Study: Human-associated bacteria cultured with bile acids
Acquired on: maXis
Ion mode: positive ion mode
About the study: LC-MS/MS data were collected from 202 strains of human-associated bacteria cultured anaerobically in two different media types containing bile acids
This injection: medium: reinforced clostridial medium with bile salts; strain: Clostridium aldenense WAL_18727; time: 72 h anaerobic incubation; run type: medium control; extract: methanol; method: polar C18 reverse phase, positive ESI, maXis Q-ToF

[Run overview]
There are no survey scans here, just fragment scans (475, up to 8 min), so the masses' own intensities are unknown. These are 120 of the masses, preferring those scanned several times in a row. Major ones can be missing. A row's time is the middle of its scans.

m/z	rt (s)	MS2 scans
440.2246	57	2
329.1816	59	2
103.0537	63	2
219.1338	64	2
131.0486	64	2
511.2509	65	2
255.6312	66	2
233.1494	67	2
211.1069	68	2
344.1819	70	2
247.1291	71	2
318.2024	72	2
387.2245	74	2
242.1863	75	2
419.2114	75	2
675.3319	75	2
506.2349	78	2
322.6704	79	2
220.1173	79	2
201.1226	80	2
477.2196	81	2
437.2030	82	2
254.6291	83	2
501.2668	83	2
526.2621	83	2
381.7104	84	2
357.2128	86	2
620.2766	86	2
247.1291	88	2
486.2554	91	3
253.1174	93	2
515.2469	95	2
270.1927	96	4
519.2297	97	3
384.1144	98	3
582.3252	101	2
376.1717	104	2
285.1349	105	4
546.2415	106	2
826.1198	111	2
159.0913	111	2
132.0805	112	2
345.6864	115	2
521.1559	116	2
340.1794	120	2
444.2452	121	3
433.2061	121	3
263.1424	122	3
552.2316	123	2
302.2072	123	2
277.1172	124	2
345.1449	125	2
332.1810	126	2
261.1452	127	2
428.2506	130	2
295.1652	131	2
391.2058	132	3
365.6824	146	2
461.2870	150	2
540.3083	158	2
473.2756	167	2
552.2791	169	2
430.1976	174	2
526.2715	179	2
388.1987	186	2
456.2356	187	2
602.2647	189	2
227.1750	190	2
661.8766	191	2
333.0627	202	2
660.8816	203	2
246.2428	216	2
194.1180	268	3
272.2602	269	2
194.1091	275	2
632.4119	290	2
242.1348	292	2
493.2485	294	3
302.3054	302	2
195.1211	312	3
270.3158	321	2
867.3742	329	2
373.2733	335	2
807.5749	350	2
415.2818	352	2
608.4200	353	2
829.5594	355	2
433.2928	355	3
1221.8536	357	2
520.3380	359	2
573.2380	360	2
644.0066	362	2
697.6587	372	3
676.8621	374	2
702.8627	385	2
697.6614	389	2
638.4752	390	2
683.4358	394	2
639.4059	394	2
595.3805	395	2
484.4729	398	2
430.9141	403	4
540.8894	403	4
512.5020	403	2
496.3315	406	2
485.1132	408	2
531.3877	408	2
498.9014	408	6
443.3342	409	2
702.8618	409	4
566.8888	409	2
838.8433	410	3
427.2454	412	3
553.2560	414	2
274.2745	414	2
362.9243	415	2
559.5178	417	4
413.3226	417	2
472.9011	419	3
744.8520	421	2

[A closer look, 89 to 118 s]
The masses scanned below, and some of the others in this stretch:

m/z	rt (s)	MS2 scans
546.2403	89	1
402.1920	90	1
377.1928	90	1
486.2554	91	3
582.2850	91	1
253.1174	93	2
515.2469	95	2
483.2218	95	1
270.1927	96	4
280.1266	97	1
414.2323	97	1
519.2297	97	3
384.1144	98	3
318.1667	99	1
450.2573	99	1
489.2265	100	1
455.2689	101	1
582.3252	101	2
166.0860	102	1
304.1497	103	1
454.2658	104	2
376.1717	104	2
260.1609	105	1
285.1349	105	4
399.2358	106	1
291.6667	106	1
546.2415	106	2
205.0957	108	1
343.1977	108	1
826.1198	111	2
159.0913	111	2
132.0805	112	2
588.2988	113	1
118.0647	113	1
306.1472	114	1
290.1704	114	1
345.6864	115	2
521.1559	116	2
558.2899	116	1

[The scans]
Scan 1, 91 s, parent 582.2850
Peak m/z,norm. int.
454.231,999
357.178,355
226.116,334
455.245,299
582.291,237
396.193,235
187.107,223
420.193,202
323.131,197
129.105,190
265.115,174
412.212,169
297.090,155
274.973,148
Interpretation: Tentative composition C25H40N7O9+. This scan alone may not settle the call. Confidence 0.70.
Chance of each structure for C25H39N7O9 [M+H]+: 0.10 CC(N)C(=O)NCC(=O)N1CCCC1C(=O)N1CC(O)CC1C(=O)NCC(=O)N1CCCC1C(=O)NC(C)C(=O)O (in silico) | 0.90 not listed
Assigned peaks: 582.291 precursor | 455.245 C16H35N6O9+ loss of C9H5N | 454.231 C20H32N5O7+ loss of C5H8N2O2 | 396.193 C22H26N3O4+ | 323.131 C9H19N6O7+ | 187.107 C8H15N2O3+

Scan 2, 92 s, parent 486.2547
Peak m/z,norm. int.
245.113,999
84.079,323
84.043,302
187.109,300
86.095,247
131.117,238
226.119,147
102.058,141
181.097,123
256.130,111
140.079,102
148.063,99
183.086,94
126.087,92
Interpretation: Tentative composition C21H36N5O8+. This scan alone may not settle the call. Confidence 0.58.
Assigned peaks: 256.130 C11H18N3O4+ | 245.113 C10H17N2O5+ | 226.119 C10H16N3O3+ | 183.086 C6H15O6+ | 181.097 C9H13N2O2+ | 131.117 C6H15N2O+

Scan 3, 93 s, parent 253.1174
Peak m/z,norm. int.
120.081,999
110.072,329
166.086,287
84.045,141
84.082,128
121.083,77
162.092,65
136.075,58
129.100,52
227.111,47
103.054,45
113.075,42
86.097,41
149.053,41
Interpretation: [M+H]+ of C12H16N2O4; a weak lead is Ser-phe, NC(CO)C(=O)NC(Cc1ccccc1)C(=O)O or something close to it. Confidence 0.62. Class: Carboxylic acids and derivatives.
Assigned peaks: 166.086 C9H12NO2+ loss of C3H5NO2 | 162.092 C10H12NO+ loss of C2H5NO3 | 136.075 C8H10NO+ loss of C4H7NO3 | 120.081 C8H10N+ loss of C4H7NO4 | 103.054 C8H7+ loss of C4H10N2O4 | 86.097 C5H12N+ loss of C7H5NO4 | 84.045 C4H6NO+ loss of C8H11NO3

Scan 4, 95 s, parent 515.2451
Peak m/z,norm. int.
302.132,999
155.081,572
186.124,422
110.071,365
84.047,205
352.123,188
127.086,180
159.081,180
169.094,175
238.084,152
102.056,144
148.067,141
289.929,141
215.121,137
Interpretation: Ion C21H35N6O9+, likely [M+H]+ of C21H34N6O9; structure open. This scan alone may not settle the call. Confidence 0.82.
Chance of each structure for C21H34N6O9 [M+H]+: 0.11 CC(C)C(NC(=O)C(N)CC(N)=O)C(=O)N1CCCC1C(=O)NCC(=O)NC(CCC(=O)O)C(=O)O (in silico) | 0.89 not listed
Assigned peaks: 352.123 C14H18N5O6+ loss of C7H17NO3 | 186.124 C8H16N3O2+ | 155.081 C7H11N2O2+ | 110.071 C5H8N3+ | 102.056 C4H8NO2+

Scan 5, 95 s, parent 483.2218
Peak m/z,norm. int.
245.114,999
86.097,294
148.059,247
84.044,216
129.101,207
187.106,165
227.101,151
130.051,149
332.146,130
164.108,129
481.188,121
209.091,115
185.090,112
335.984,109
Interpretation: Low-mass fragments fit 130.051 C5H8NO3+, 86.097 C5H12N+, 84.044 C4H6NO+.

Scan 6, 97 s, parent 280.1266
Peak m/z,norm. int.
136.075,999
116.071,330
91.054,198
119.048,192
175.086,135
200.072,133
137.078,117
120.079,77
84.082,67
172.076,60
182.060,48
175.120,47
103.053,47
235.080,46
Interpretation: Low-mass fragments fit 116.071 C5H10NO2+, 91.054 C7H7+, 84.082 C5H10N+.

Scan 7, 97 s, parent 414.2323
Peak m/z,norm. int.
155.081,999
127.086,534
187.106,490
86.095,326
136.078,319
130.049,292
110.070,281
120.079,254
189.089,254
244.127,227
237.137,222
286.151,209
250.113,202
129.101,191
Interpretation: Tentative composition C18H32N5O6+. This scan alone may not settle the call. Confidence 0.73.
Chance of each structure for C18H31N5O6 [M+H]+: 0.14 CC(C)CC(NC(=O)CNC(=O)C1CCCN1)C(=O)NC(CCC(N)=O)C(=O)O | 0.86 not listed
Assigned peaks: 286.151 C11H20N5O4+ loss of C7H12O2 | 250.113 C7H16N5O5+ loss of C11H16O | 237.137 C16H17N2+ | 189.089 C10H11N3O+• | 155.081 C7H11N2O2+ | 127.086 C6H11N2O+ | 110.070 C5H8N3+

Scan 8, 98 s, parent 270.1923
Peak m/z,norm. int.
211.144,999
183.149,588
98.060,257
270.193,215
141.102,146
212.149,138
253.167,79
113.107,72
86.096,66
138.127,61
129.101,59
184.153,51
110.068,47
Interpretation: [M+H]+ of C12H23N5O2; a weak lead is cyclo(L-Leu-Arg), CC(C)CC1NC(=O)C(CCCNC(=N)N)NC1=O or something close to it. Confidence 0.52. Class: Carboxylic acids and derivatives.
Chance of each structure for C12H23N5O2 [M+H]+: 0.44 cyclo(L-Leu-Arg), CC(C)CC1NC(=O)C(CCCNC(=N)N)NC1=O | 0.07 CCC(C)C1NC(=O)C(CCCNC(=N)N)NC1=O (in silico) | 0.49 not listed
Assigned peaks: 270.193 precursor | 253.167 C12H21N4O2+ loss of NH3 | 211.144 C11H19N2O2+ loss of CH5N3 | 183.149 C10H19N2O+ loss of C2H5N3O | 141.102 C7H13N2O+ loss of C5H11N3O | 138.127 C9H16N+ loss of C3H8N4O2 | 129.101 C6H13N2O+ loss of C6H11N3O | 113.107 C6H13N2+ loss of C6H11N3O2 | 98.060 C5H8NO+ loss of C7H16N4O | 86.096 C5H12N+ loss of C7H12N4O2

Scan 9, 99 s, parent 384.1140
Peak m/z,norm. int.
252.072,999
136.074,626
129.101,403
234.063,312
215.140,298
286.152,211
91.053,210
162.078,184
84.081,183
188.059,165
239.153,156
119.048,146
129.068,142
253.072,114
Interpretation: Likely S-N6-succinyladenosine, O=C(O)CC(Nc1ncnc2c1ncn2C1OC(CO)C(O)C1O)C(=O)O (C14H17N5O8, [M+H]+). Confidence 0.77. Class: Purine nucleosides.
Chance of each structure for C14H17N5O8 [M+H]+: 0.77 S-N6-succinyladenosine, O=C(O)CC(Nc1ncnc2c1ncn2C1OC(CO)C(O)C1O)C(=O)O | 0.23 not listed
Assigned peaks: 253.072 C13H9N4O2+ | 252.072 C9H10N5O4+ loss of C5H8O4 | 188.059 C10H8N2O2+• | 162.078 C7H8N5+ | 136.074 C6H8N4+• | 129.101 C6H13N2O+ | 119.048 C8H7O+ | 84.081 C5H10N+

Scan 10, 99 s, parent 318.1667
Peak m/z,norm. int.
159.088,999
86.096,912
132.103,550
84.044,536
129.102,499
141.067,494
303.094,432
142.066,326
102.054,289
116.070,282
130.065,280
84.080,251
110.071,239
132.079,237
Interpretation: Ion C13H24N3O6+, likely [M+H]+ of C13H23N3O6; structure open. This scan alone may not settle the call. Confidence 0.90.
Assigned peaks: 142.066 C10H8N+ | 141.067 C6H9N2O2+ loss of C7H15NO4 | 132.103 C6H14NO2+ loss of C7H10N2O4 | 130.065 C9H8N+ | 129.102 C6H13N2O+ loss of C7H11NO5 | 116.070 C5H10NO2+ | 110.071 C5H8N3+ | 86.096 C5H12N+ | 84.044 C4H6NO+

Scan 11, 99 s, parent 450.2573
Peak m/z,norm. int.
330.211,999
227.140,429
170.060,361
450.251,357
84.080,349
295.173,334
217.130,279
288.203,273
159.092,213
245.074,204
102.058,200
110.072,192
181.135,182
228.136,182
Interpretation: Neutral losses: C6H10O5 to 288.203. Low-mass fragments fit 159.092 C10H11N2+, 84.080 C5H10N+.

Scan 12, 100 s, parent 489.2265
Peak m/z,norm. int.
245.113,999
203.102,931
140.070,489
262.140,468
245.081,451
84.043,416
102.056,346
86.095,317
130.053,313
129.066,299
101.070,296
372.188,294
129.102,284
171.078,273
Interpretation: Low-mass fragments fit 129.066 C5H9N2O2+, 101.070 C4H9N2O+.

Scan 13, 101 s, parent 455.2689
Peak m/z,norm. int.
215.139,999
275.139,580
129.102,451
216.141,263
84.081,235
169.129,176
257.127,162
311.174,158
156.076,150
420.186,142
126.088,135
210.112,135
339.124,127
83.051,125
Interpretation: Low-mass fragments fit 156.076 C6H10N3O2+, 84.081 C5H10N+.

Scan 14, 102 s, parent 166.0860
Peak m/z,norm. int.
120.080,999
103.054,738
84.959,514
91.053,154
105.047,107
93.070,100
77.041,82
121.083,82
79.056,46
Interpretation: Likely Phenylalanine, NC(Cc1ccccc1)C(=O)O (C9H11NO2, [M+H]+). Confidence 0.90. Class: Carboxylic acids and derivatives.
Chance of each structure for C9H11NO2 [M+H]+: 0.90 Phenylalanine, NC(Cc1ccccc1)C(=O)O | 0.10 not listed
Assigned peaks: 120.080 C8H10N+ phenylalanine immonium | 103.054 C8H7+ loss of CH5NO2 | 93.070 C7H9+ loss of C2H3NO2

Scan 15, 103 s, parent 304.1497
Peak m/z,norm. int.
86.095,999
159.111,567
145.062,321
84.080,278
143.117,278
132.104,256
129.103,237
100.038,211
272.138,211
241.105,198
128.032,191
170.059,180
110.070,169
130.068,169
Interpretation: Composition C12H22N3O6+; not identified further. This scan alone may not settle the call.

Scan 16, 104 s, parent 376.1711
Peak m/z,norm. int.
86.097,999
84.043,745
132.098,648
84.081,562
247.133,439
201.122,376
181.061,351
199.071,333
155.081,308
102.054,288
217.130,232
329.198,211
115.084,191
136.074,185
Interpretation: Tentative composition C15H26N3O8+. Confidence 0.57.
Chance of each structure for C15H25N3O8 [M+H]+: 0.15 Glu-Asp-Leu, CC(C)CC(NC(=O)C(CC(=O)O)NC(=O)C(N)CCC(=O)O)C(=O)O | 0.10 Glu-Asp-Ile, CCC(C)C(NC(=O)C(CC(=O)O)NC(=O)C(N)CCC(=O)O)C(=O)O | 0.05 Asp-Glu-Ile, CCC(C)C(NC(=O)C(CCC(=O)O)NC(=O)C(N)CC(=O)O)C(=O)O | 0.05 Asp-Glu-Leu, CC(C)CC(NC(=O)C(CCC(=O)O)NC(=O)C(N)CC(=O)O)C(=O)O | 0.65 not listed
Assigned peaks: 247.133 C13H17N3O2+• | 201.122 C9H17N2O3+ loss of C6H9NO5 | 199.071 C8H11N2O4+ loss of C7H15NO4 | 181.061 C8H9N2O3+ loss of C7H17NO5 | 155.081 C7H11N2O2+ | 102.054 C4H8NO2+ | 86.097 C5H12N+ | 84.081 C5H10N+

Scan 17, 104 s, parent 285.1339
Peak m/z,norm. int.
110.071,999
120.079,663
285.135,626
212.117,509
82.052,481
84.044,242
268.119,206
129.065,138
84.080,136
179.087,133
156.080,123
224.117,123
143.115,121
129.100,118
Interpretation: Tentative composition C15H17N4O2+. This scan alone may not settle the call. Confidence 0.71.
Chance of each structure for C15H16N4O2 [M+H]+: 0.25 CYCLO(-HIS-PHE), O=C1NC(Cc2cnc[nH]2)C(=O)NC1Cc1ccccc1 | 0.75 not listed
Assigned peaks: 285.135 precursor | 224.117 C14H14N3+ loss of CH3NO2 | 212.117 C13H14N3+ loss of C2H3NO2 | 156.080 C11H10N+ loss of C4H7N3O2 | 129.065 C5H9N2O2+ loss of C10H8N2 | 110.071 C5H8N3+ loss of C10H9NO2 | 84.080 C5H10N+ | 84.044 C4H6NO+

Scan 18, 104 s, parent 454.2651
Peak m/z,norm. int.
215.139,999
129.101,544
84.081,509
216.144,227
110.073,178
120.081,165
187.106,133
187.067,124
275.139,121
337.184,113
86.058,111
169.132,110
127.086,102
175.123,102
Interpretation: Ion C21H36N5O6+, likely [M+H]+ of C21H35N5O6; structure open. This scan alone may not settle the call. Confidence 0.76.
Chance of each structure for C21H35N5O6 [M+H]+: 0.16 CC(C)C(NC(=O)C1CCCN1C(=O)C(CCCCN)NC(=O)C1CCC(=O)N1)C(=O)O (in silico) | 0.84 not listed
Assigned peaks: 275.139 C15H19N2O3+ loss of C6H17N3O3 | 215.139 C10H19N2O3+ | 175.123 C11H15N2+ | 129.101 C6H13N2O+ | 127.086 C6H11N2O+ | 120.081 C8H10N+ | 84.081 C5H10N+

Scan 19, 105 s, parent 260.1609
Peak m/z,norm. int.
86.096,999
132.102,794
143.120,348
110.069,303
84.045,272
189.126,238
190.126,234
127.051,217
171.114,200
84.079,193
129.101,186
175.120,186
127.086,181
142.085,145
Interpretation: Ion C11H22N3O4+, likely [M+H]+ of C11H21N3O4; structure open. Confidence 0.83. Class: Carboxylic acids and derivatives.
Chance of each structure for C11H21N3O4 [M+H]+: 0.15 Gly-Ala-Ile, CCC(C)C(NC(=O)C(C)NC(=O)CN)C(=O)O | 0.05 Ala-Gly-Ile, CCC(C)C(NC(=O)CNC(=O)C(C)N)C(=O)O | 0.04 Gly-Ile-Ala, CCC(C)C(NC(=O)CN)C(=O)NC(C)C(=O)O | 0.76 not listed
Assigned peaks: 189.126 C11H15N3+• | 132.102 C6H14NO2+ loss of C5H8N2O2 | 127.086 C6H11N2O+ loss of C5H11NO3 | 127.051 C5H7N2O2+ loss of C6H15NO2 | 86.096 C5H12N+ loss of C6H10N2O4 | 84.045 C4H6NO+ loss of C7H16N2O3

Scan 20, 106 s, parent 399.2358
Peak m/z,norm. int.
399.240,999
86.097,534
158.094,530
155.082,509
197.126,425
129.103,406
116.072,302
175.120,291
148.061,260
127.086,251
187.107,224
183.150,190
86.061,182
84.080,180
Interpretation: Low-mass fragments fit 129.103 C6H13N2O+, 86.097 C5H12N+, 86.061 C4H8NO+, 84.080 C5H10N+.

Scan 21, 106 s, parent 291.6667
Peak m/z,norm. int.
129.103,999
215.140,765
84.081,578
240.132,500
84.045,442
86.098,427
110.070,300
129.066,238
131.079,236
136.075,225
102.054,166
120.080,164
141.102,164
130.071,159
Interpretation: Low-mass fragments fit 84.081 C5H10N+, 84.045 C4H6NO+.

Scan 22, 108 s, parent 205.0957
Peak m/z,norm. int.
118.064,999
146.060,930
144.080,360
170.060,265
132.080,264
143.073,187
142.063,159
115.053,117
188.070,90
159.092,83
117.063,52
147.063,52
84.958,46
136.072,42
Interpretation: Likely Tryptophan, NC(Cc1c[nH]c2ccccc12)C(=O)O (C11H12N2O2, [M+H]+). Confidence 0.71. Class: Indoles and derivatives.
Chance of each structure for C11H12N2O2 [M+H]+: 0.71 Tryptophan, NC(Cc1c[nH]c2ccccc12)C(=O)O | 0.29 not listed
Assigned peaks: 188.070 C11H10NO2+ loss of NH3 | 170.060 C11H8NO+ loss of H2O + NH3 | 159.092 C10H11N2+ tryptophan immonium | 146.060 C9H8NO+ loss of C2H5NO | 143.073 C10H9N+• | 132.080 C9H10N+ loss of C2H3NO2 | 118.064 C8H8N+ loss of C3H5NO2 | 115.053 C9H7+ loss of C2H6N2O2

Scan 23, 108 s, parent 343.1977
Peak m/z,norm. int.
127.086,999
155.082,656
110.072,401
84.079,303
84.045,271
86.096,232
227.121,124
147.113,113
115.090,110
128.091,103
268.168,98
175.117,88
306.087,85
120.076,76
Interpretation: Tentative composition C15H27N4O5+. Confidence 0.61.
Assigned peaks: 155.082 C7H11N2O2+ loss of C8H16N2O3 | 147.113 C6H15N2O2+ loss of C9H12N2O3 | 127.086 C6H11N2O+ | 110.072 C5H8N3+ | 86.096 C5H12N+ | 84.045 C4H6NO+

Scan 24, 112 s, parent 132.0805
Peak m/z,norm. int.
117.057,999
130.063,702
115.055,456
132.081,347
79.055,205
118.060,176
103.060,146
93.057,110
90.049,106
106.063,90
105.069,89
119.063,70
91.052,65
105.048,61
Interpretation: Composition C9H10N+; not identified further. This scan alone may not settle the call. Confidence 0.97.
Assigned peaks: 132.081 precursor | 117.057 C8H7N+• | 115.055 C9H7+ loss of NH3 | 93.057 C6H7N+• | 79.055 C6H7+ loss of C3H3N

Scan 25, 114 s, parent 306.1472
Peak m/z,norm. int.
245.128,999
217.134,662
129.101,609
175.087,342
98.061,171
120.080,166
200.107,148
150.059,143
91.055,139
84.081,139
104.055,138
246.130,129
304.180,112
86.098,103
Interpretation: Tentative composition C12H24N3O4S+. This scan alone may not settle the call.

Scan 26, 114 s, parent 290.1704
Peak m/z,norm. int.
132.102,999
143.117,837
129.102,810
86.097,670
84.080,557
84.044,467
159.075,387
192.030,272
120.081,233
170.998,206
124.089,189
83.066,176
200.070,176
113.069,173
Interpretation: Ion C12H24N3O5+, likely [M+H]+ of C12H23N3O5; structure open. This scan alone may not settle the call. Confidence 0.71.
Chance of each structure for C12H23N3O5 [M+H]+: 0.12 Thr-Gly-Ile, CCC(C)C(NC(=O)CNC(=O)C(N)C(C)O)C(=O)O | 0.08 Ser-Ala-Ile, CCC(C)C(NC(=O)C(C)NC(=O)C(N)CO)C(=O)O | 0.06 Thr-Gly-Leu, CC(C)CC(NC(=O)CNC(=O)C(N)C(C)O)C(=O)O | 0.06 Ala-Ser-Ile, CCC(C)C(NC(=O)C(CO)NC(=O)C(C)N)C(=O)O | 0.68 not listed
Assigned peaks: 143.117 C7H15N2O+ loss of C5H9NO4 | 132.102 C6H14NO2+ loss of C6H10N2O3 | 129.102 C6H13N2O+ loss of C6H11NO4 | 120.081 C8H10N+ | 86.097 C5H12N+ | 84.080 C5H10N+ | 84.044 C4H6NO+

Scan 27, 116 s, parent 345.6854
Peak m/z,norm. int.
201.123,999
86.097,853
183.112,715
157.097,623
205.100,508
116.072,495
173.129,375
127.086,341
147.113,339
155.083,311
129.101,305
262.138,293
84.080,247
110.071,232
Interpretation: Low-mass fragments fit 110.071 C5H8N3+, 86.097 C5H12N+.

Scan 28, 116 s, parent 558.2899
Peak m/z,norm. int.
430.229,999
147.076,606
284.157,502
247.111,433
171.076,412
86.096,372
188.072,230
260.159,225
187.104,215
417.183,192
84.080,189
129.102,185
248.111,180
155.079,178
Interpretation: Tentative composition C23H40N7O9+. This scan alone may not settle the call. Confidence 0.56.
Assigned peaks: 430.229 C18H32N5O7+ loss of C5H8N2O2 | 417.183 C16H27N5O8+• | 284.157 C8H22N5O6+ | 188.072 C11H10NO2+ | 171.076 C7H11N2O3+ | 155.079 C5H9N5O+• | 147.076 C5H11N2O3+ | 129.102 C6H13N2O+ | 86.096 C5H12N+

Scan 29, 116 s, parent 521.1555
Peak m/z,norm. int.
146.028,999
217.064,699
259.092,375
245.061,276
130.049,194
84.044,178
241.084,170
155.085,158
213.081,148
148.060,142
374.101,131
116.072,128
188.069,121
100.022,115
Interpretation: Low-mass fragments fit 155.085 C12H11+, 130.049 C5H8NO3+, 84.044 C4H6NO+.

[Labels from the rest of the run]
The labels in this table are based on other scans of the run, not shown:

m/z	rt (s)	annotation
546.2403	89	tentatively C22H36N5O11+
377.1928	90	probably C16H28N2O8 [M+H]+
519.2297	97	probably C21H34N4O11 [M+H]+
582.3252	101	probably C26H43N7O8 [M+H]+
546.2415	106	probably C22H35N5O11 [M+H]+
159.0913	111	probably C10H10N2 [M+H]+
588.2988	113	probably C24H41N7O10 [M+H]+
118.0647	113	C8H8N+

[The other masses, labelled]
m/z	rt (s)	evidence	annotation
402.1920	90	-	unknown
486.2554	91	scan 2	tentatively C21H36N5O8+
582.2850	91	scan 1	tentatively C25H40N7O9+
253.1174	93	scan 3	tentatively Ser-phe or an isomer, C12H16N2O4 [M+H]+
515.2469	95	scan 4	probably C21H34N6O9 [M+H]+
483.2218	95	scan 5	unknown
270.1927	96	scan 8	tentatively cyclo(L-Leu-Arg) or an isomer, C12H23N5O2 [M+H]+
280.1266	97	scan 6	unknown
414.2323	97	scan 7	tentatively C18H32N5O6+
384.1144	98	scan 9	likely S-N6-succinyladenosine, C14H17N5O8 [M+H]+
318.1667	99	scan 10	probably C13H23N3O6 [M+H]+
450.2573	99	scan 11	unknown
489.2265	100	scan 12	unknown
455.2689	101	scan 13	unknown
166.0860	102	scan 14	likely Phenylalanine, C9H11NO2 [M+H]+
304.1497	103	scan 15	probably C12H22N3O6+
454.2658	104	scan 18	probably C21H35N5O6 [M+H]+
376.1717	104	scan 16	tentatively C15H26N3O8+
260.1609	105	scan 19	probably C11H21N3O4 [M+H]+
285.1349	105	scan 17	tentatively C15H17N4O2+
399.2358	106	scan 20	unknown
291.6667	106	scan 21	unknown
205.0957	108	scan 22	likely Tryptophan, C11H12N2O2 [M+H]+
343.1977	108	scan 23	tentatively C15H27N4O5+
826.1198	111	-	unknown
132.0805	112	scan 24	probably C9H10N+
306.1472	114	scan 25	tentatively C12H24N3O4S+
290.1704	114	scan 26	probably C12H23N3O5 [M+H]+
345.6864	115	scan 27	unknown
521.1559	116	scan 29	unknown
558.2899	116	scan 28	tentatively C23H40N7O9+